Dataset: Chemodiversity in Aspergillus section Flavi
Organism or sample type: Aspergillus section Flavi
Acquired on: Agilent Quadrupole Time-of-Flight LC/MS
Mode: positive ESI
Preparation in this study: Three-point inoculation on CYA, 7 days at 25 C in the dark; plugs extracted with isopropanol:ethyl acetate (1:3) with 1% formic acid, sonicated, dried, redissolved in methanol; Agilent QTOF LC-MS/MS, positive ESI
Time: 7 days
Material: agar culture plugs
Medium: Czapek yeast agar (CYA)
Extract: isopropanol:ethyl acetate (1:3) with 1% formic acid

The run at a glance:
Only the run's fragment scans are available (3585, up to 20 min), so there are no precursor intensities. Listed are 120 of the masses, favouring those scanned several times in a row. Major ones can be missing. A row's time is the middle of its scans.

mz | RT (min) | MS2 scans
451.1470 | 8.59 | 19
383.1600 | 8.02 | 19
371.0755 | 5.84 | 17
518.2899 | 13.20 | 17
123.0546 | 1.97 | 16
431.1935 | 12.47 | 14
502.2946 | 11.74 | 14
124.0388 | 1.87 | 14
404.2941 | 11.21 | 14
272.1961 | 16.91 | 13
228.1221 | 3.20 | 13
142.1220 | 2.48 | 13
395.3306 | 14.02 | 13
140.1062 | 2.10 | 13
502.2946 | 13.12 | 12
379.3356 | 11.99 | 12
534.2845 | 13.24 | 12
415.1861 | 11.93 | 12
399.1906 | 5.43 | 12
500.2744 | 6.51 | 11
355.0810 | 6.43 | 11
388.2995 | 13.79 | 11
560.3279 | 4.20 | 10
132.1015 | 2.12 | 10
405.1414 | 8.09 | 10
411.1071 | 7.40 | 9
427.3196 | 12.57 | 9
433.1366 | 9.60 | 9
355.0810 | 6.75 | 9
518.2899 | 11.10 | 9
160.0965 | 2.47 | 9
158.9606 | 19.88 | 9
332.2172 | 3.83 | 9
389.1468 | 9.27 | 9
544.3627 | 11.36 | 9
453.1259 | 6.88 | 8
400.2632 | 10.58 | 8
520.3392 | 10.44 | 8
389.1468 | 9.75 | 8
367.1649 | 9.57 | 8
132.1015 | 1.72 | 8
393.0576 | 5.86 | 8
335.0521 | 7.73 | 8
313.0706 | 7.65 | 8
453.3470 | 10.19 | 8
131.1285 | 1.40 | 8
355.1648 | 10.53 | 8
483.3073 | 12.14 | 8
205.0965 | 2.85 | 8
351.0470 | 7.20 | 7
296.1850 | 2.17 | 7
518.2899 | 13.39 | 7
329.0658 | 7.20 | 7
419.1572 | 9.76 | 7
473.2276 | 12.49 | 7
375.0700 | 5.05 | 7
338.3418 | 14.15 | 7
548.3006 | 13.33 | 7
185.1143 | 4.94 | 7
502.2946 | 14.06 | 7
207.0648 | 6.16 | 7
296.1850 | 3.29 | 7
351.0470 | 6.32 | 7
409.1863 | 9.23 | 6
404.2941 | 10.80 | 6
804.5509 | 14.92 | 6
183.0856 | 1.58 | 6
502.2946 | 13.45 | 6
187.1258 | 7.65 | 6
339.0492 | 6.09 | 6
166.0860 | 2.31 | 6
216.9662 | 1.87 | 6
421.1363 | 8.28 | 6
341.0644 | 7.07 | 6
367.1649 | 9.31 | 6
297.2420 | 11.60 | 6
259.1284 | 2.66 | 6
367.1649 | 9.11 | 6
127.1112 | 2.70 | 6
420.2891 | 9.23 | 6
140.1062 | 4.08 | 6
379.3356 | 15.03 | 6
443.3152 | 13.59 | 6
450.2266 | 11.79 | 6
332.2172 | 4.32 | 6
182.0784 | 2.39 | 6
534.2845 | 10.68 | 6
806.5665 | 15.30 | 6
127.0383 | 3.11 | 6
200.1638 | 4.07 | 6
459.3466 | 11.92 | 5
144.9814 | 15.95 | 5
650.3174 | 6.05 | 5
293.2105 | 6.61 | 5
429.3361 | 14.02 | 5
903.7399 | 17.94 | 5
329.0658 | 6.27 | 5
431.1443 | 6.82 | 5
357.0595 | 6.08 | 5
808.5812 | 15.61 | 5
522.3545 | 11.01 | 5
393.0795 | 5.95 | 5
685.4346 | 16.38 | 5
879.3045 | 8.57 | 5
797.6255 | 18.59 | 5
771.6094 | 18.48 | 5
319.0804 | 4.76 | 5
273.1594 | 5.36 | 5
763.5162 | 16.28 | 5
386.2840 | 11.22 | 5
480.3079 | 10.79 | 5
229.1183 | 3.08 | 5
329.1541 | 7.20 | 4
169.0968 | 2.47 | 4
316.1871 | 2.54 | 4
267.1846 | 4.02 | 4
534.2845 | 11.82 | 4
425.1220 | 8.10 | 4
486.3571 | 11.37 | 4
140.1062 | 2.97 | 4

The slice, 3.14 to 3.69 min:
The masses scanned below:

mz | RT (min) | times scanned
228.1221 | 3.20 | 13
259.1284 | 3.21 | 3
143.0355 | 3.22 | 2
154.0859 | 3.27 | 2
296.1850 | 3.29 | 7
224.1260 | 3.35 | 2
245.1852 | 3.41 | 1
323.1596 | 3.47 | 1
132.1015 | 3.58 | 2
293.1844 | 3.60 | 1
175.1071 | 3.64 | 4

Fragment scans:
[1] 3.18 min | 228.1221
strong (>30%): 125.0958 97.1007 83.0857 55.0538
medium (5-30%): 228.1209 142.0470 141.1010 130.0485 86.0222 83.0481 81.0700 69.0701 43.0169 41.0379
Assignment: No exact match. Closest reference: Azelaic acid, O=C(O)CCCCCCCC(=O)O ([M+H-H2O]+ 171.1016), shifted by +57.0215 (+C2H3NO). (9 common, 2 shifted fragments) Ion formula C11H18NO4+. The scaffold is a hypothesis.
Annotated peaks: 228.1209 C11H18NO4+ (precursor); 125.0958 C8H13O+; 97.1007 C7H13+; 83.0857 C6H11+; 83.0481 C5H7O+; 81.0700 C6H9+; 69.0701 C5H9+; 55.0538 C4H7+

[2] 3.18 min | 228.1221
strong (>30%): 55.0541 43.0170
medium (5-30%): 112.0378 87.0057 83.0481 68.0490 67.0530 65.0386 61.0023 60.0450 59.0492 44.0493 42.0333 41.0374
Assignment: C11H18NO4+; most likely C11H17NO4 as [M+H]+. No structure assigned. (p = 0.71).
Annotated peaks: 83.0481 C5H7O+; 68.0490 C4H6N+; 67.0530 C5H7+; 65.0386 C5H5+; 60.0450 C2H6NO+; 59.0492 C3H7O+; 55.0541 C4H7+; 44.0493 C2H6N+; 43.0170 C2H3O+; 42.0333 C2H4N+; 41.0374 C3H5+

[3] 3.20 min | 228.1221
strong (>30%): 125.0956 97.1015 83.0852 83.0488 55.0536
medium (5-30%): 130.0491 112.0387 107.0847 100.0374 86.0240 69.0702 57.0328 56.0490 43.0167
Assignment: Ion formula probably C11H18NO4+. (p = 0.81).
Annotated peaks: 130.0491 C5H8NO3+; 125.0956 C8H13O+; 112.0387 C5H6NO2+; 107.0847 C8H11+; 97.1015 C7H13+; 86.0240 C3H4NO2+; 83.0852 C6H11+; 83.0488 C5H7O+; 69.0702 C5H9+; 57.0328 C3H5O+; 56.0490 C3H6N+; 55.0536 C4H7+; 43.0167 C2H3O+

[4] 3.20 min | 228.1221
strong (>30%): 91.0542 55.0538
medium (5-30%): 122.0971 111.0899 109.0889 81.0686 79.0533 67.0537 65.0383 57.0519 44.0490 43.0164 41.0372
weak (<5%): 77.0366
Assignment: Ion formula probably C11H18NO4+. (p = 0.86).
Annotated peaks: 122.0971 C8H12N+; 91.0542 C7H7+; 81.0686 C6H9+; 79.0533 C6H7+; 67.0537 C5H7+; 65.0383 C5H5+; 55.0538 C4H7+; 44.0490 C2H6N+

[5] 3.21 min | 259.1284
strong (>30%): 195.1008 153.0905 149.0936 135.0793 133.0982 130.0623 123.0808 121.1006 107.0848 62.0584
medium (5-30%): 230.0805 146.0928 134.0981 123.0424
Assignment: By mass alone: 123.0808 C8H11O+, 121.1006 C9H13+, 107.0848 C8H11+. Tentative formulas, best first: C11H19N2O5+, score 0.38. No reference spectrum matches.

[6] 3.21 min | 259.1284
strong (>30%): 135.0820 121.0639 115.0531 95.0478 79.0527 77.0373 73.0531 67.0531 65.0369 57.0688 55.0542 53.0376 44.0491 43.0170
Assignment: By mass alone: 57.0688 C4H9+, 55.0542 C4H7+, 44.0491 C2H6N+, 43.0170 C2H3O+. Formula: undetermined. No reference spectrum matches.

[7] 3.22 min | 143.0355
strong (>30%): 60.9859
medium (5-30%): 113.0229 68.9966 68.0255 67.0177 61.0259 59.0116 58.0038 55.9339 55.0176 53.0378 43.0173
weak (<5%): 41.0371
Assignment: By mass alone: 55.0176 C3H3O+, 53.0378 C4H5+. Formula: undetermined. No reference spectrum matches.

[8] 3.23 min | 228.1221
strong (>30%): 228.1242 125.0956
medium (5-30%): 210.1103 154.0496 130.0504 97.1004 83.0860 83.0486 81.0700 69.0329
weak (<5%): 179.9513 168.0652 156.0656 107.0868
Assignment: The ion is C11H18NO4+. (p = 0.98).
Annotated peaks: 228.1242 C11H18NO4+ (precursor); 154.0496 C7H8NO3+; 130.0504 C5H8NO3+; 125.0956 C8H13O+; 97.1004 C7H13+; 83.0860 C6H11+; 83.0486 C5H7O+; 81.0700 C6H9+; 69.0329 C4H5O+

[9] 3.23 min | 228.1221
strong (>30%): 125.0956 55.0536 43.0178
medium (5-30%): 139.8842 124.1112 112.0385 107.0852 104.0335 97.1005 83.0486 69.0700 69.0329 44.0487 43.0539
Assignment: C11H18NO4+; most likely C11H17NO4 as [M+H]+. No structure assigned. (p = 0.84).
Annotated peaks: 125.0956 C8H13O+; 124.1112 C8H14N+; 112.0385 C5H6NO2+; 107.0852 C8H11+; 104.0335 C3H6NO3+; 97.1005 C7H13+; 83.0486 C5H7O+; 69.0700 C5H9+; 69.0329 C4H5O+; 55.0536 C4H7+; 44.0487 C2H6N+; 43.0539 C3H7+; 43.0178 C2H3O+

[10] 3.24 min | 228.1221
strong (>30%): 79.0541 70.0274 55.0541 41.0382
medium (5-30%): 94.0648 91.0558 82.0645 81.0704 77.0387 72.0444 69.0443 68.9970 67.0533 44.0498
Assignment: Ion formula probably C11H18NO4+. (p = 0.85).
Annotated peaks: 94.0648 C6H8N+; 82.0645 C5H8N+; 81.0704 C6H9+; 79.0541 C6H7+; 77.0387 C6H5+; 72.0444 C3H6NO+; 68.9970 C3HO2+; 67.0533 C5H7+; 55.0541 C4H7+; 44.0498 C2H6N+; 41.0382 C3H5+

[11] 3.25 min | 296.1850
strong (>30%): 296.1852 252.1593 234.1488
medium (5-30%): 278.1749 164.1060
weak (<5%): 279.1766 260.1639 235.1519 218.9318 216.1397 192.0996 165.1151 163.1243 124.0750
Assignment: C16H26NO4+; most likely C16H25NO4 as [M+H]+. No structure assigned. (p = 0.84).
Annotated peaks: 296.1852 C16H26NO4+ (precursor); 278.1749 C16H24NO3+; 260.1639 C16H22NO2+; 252.1593 C14H22NO3+; 234.1488 C14H20NO2+; 164.1060 C10H14NO+
Candidates for C16H25NO4 [M+H]+, with the chance of each: Serratanidine, CC1(O)CC(O)C23CCCN4CCCC42C(=O)CC3C1O: 6%; penicillenol C1, CC=CCCCC(C)C(O)=C1C(=O)C(C(C)O)N(C)C1=O: 4%; not listed: 90%

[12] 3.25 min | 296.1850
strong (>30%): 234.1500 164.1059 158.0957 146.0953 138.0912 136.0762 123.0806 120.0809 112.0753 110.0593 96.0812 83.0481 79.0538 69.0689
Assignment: C16H26NO4+; most likely C16H25NO4 as [M+H]+. No structure assigned. (p = 0.84).
Annotated peaks: 164.1059 C10H14NO+; 158.0957 C11H12N+; 146.0953 C10H12N+; 138.0912 C8H12NO+; 136.0762 C8H10NO+; 123.0806 C8H11O+; 120.0809 C8H10N+; 112.0753 C6H10NO+; 110.0593 C6H8NO+; 96.0812 C6H10N+; 83.0481 C5H7O+; 79.0538 C6H7+; 69.0689 C5H9+

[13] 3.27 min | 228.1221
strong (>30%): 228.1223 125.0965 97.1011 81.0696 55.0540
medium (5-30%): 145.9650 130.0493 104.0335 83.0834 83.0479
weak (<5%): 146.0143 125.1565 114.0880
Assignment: The ion is C11H18NO4+. (p = 0.98).
Annotated peaks: 228.1223 C11H18NO4+ (precursor); 130.0493 C5H8NO3+; 125.0965 C8H13O+; 104.0335 C3H6NO3+; 97.1011 C7H13+; 83.0479 C5H7O+; 81.0696 C6H9+; 55.0540 C4H7+

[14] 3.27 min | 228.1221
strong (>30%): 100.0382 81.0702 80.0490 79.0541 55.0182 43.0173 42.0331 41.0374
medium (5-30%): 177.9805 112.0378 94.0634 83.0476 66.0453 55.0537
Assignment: C11H18NO4+; most likely C11H17NO4 as [M+H]+. No structure assigned. (p = 0.79).
Annotated peaks: 100.0382 C4H6NO2+; 81.0702 C6H9+; 80.0490 C5H6N+; 79.0541 C6H7+; 55.0537 C4H7+; 55.0182 C3H3O+; 43.0173 C2H3O+; 42.0331 C2H4N+; 41.0374 C3H5+

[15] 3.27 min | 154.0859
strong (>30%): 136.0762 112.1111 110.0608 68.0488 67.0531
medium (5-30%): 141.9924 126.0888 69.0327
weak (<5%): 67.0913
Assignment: The ion is C8H12NO2+. (p = 0.95).
Annotated peaks: 136.0762 C8H10NO+; 110.0608 C6H8NO+; 69.0327 C4H5O+; 68.0488 C4H6N+; 67.0531 C5H7+
Candidates for C8H11NO2 [M+H]+, with the chance of each: 2-methyl-4,5,6,7-tetrahydro-1,3-benzoxazol-4-ol, Cc1nc2c(o1)CCCC2O: 12%; not listed: 88%

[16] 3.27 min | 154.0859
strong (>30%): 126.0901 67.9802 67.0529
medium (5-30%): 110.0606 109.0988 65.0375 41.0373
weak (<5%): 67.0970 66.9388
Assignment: C8H12NO2+; most likely C8H11NO2 as [M+H]+. No structure assigned. (p = 0.84).
Annotated peaks: 126.0901 C7H12NO+; 110.0606 C6H8NO+; 67.0529 C5H7+; 65.0375 C5H5+; 41.0373 C3H5+

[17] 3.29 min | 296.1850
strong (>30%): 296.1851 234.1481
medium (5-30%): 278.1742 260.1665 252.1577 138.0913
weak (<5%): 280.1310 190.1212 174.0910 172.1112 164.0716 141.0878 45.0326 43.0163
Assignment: C16H26NO4+; most likely C16H25NO4 as [M+H]+. No structure assigned. (p = 0.92).
Annotated peaks: 296.1851 C16H26NO4+ (precursor); 278.1742 C16H24NO3+; 252.1577 C14H22NO3+; 234.1481 C14H20NO2+; 190.1212 C12H16NO+; 138.0913 C8H12NO+; 45.0326 C2H5O+

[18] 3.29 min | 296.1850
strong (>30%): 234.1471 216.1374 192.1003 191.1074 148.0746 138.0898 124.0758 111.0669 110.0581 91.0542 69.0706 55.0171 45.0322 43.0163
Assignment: C16H26NO4+; most likely C16H25NO4 as [M+H]+. No structure assigned. (p = 0.90).
Annotated peaks: 234.1471 C14H20NO2+; 216.1374 C14H18NO+; 192.1003 C11H14NO2+; 191.1074 C12H15O2+; 148.0746 C9H10NO+; 124.0758 C7H10NO+; 91.0542 C7H7+; 69.0706 C5H9+; 55.0171 C3H3O+; 45.0322 C2H5O+

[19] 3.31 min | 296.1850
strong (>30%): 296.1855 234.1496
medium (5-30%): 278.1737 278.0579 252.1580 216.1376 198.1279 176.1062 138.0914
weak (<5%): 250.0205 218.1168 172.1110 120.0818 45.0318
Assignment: C16H26NO4+; most likely C16H25NO4 as [M+H]+. No structure assigned. (p = 0.94).
Annotated peaks: 296.1855 C16H26NO4+ (precursor); 278.1737 C16H24NO3+; 252.1580 C14H22NO3+; 234.1496 C14H20NO2+; 218.1168 C13H16NO2+; 216.1376 C14H18NO+; 198.1279 C14H16N+; 176.1062 C11H14NO+; 138.0914 C8H12NO+

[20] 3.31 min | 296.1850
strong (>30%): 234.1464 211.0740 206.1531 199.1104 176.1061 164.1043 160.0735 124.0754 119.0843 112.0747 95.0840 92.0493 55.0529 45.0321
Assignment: C16H26NO4+; most likely C16H25NO4 as [M+H]+. No structure assigned. (p = 0.82).
Annotated peaks: 206.1531 C13H20NO+; 199.1104 C14H15O+; 176.1061 C11H14NO+; 124.0754 C7H10NO+; 119.0843 C9H11+; 112.0747 C6H10NO+; 92.0493 C6H6N+
Candidates for C16H25NO4 [M+H]+, with the chance of each: 13-phenyl-1,4,7,10-tetraoxa-13-azacyclopentadecane, c1ccc(N2CCOCCOCCOCCOCC2)cc1: 14%; CCCC(=NOCC)C1C(=O)CC2(CCC(C)C2)OC1=O: 5%; CC=C(C)C1(C)CC(O)=C(C(CCC)=NOCC)C(=O)O1: 3%; not listed: 78%

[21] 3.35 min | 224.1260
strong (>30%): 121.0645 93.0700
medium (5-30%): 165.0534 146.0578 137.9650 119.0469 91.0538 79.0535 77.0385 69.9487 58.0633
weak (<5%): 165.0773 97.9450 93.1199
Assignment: The ion is C12H18NO3+. (p = 1.00).
Annotated peaks: 165.0534 C9H9O3+; 121.0645 C8H9O+; 93.0700 C7H9+; 91.0538 C7H7+; 79.0535 C6H7+; 77.0385 C6H5+
Candidates for C12H18NO3 [M]+, with the chance of each: tyrosine betaine, C[N+](C)(C)C(Cc1ccc(O)cc1)C(=O)O: 10%; C[N+](C)(C)CC(OC(=O)O)c1ccccc1 (in silico): 5%; not listed: 85%

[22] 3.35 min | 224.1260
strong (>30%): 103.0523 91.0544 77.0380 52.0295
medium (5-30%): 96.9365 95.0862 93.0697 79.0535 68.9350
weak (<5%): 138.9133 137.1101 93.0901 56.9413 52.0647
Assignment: The ion is C12H18NO3+. (p = 1.00).
Annotated peaks: 95.0862 C7H11+; 93.0697 C7H9+; 91.0544 C7H7+; 79.0535 C6H7+; 77.0380 C6H5+

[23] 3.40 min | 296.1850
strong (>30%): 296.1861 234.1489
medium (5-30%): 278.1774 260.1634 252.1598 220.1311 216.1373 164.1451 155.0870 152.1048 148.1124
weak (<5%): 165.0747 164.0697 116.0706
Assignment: C16H26NO4+; most likely C16H25NO4 as [M+H]+. No structure assigned. (p = 0.94).
Annotated peaks: 296.1861 C16H26NO4+ (precursor); 260.1634 C16H22NO2+; 252.1598 C14H22NO3+; 234.1489 C14H20NO2+; 220.1311 C13H18NO2+; 216.1373 C14H18NO+; 164.0697 C9H10NO2+; 148.1124 C10H14N+
Candidates for C16H25NO4 [M+H]+, with the chance of each: Serratanidine, CC1(O)CC(O)C23CCCN4CCCC42C(=O)CC3C1O: 17%; CC1CC23C4CCCN2CCC(O)C3(O)C(CC4=O)C1O (in silico): 6%; not listed: 77%

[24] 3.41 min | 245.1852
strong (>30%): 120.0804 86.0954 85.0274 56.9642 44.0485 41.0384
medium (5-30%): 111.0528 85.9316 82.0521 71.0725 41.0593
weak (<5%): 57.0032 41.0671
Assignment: C12H25N2O3+; most likely C12H24N2O3 as [M+H]+. No structure assigned. (p = 0.91).
Annotated peaks: 120.0804 C8H10N+; 86.0954 C5H12N+; 85.0274 C4H5O2+; 44.0485 C2H6N+; 41.0384 C3H5+
Candidates for C12H24N2O3 [M+H]+, with the chance of each: Leucylleucine, CC(C)CC(N)C(=O)NC(CC(C)C)C(=O)O: 13%; not listed: 87%

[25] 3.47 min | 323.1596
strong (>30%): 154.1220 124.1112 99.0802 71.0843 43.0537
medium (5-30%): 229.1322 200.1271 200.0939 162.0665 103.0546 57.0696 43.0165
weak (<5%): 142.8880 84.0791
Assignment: Ion formula probably C16H23N2O5+. (p = 0.51).
Annotated peaks: 229.1322 C14H17N2O+; 200.1271 C10H18NO3+; 154.1220 C9H16NO+; 124.1112 C8H14N+; 103.0546 C8H7+; 99.0802 C6H11O+; 71.0843 C5H11+; 57.0696 C4H9+; 43.0537 C3H7+

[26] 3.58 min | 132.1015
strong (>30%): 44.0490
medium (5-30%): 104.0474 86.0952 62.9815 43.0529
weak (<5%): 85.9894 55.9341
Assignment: The ion is C6H14NO2+. (p = 1.00). Likely class: Carboxylic acids and derivatives. Possibly formed in the source.
Annotated peaks: 86.0952 C5H12N+; 44.0490 C2H6N+

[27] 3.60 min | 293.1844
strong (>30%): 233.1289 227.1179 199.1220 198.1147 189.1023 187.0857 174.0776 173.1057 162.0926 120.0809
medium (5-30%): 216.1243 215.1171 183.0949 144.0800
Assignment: By mass alone: 144.0800 C10H10N+, 120.0809 C8H10N+. Often a marker: 120.0809 (phenylalanine immonium); isomers are possible. Tentative formulas, best first: C16H25N2O3+, score 0.26. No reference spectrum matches.

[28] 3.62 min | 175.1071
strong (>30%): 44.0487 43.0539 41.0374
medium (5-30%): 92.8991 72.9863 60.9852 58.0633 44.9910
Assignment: C7H15N2O3+; most likely C7H14N2O3 as [M+H]+. No structure assigned. (p = 0.96).
Annotated peaks: 44.0487 C2H6N+; 43.0539 C3H7+; 41.0374 C3H5+
Candidates for C7H14N2O3 [M+H]+, with the chance of each: CC(C)CC(NC(N)=O)C(=O)O: 12%; carbamoyl (2S)-2-amino-4-methylpentanoate, CC(C)CC(N)C(=O)OC(N)=O: 6%; not listed: 82%

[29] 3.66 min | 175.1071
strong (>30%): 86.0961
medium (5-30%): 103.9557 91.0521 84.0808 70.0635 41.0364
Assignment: C7H15N2O3+; most likely C7H14N2O3 as [M+H]+. No structure assigned. (p = 0.94).
Annotated peaks: 86.0961 C5H12N+; 84.0808 C5H10N+
Candidates for C7H14N2O3 [M+H]+, with the chance of each: CC(C)CC(NC(N)=O)C(=O)O: 20%; not listed: 80%

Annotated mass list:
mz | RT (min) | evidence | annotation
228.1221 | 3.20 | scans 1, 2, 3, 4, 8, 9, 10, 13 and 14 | probably C11H17NO4 [M+H]+
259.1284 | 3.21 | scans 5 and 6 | no label
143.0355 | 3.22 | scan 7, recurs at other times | no label (perhaps background, or a peak's tail)
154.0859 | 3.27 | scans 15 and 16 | probably C8H11NO2 [M+H]+
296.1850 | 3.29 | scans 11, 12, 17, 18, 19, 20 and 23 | probably C16H25NO4 [M+H]+
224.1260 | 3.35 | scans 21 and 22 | C12H18NO3+
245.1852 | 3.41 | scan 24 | probably C12H24N2O3 [M+H]+
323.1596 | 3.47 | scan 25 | tentatively C16H23N2O5+
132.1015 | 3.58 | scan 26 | C6H14NO2+
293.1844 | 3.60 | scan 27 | no label
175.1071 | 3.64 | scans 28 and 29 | probably C7H14N2O3 [M+H]+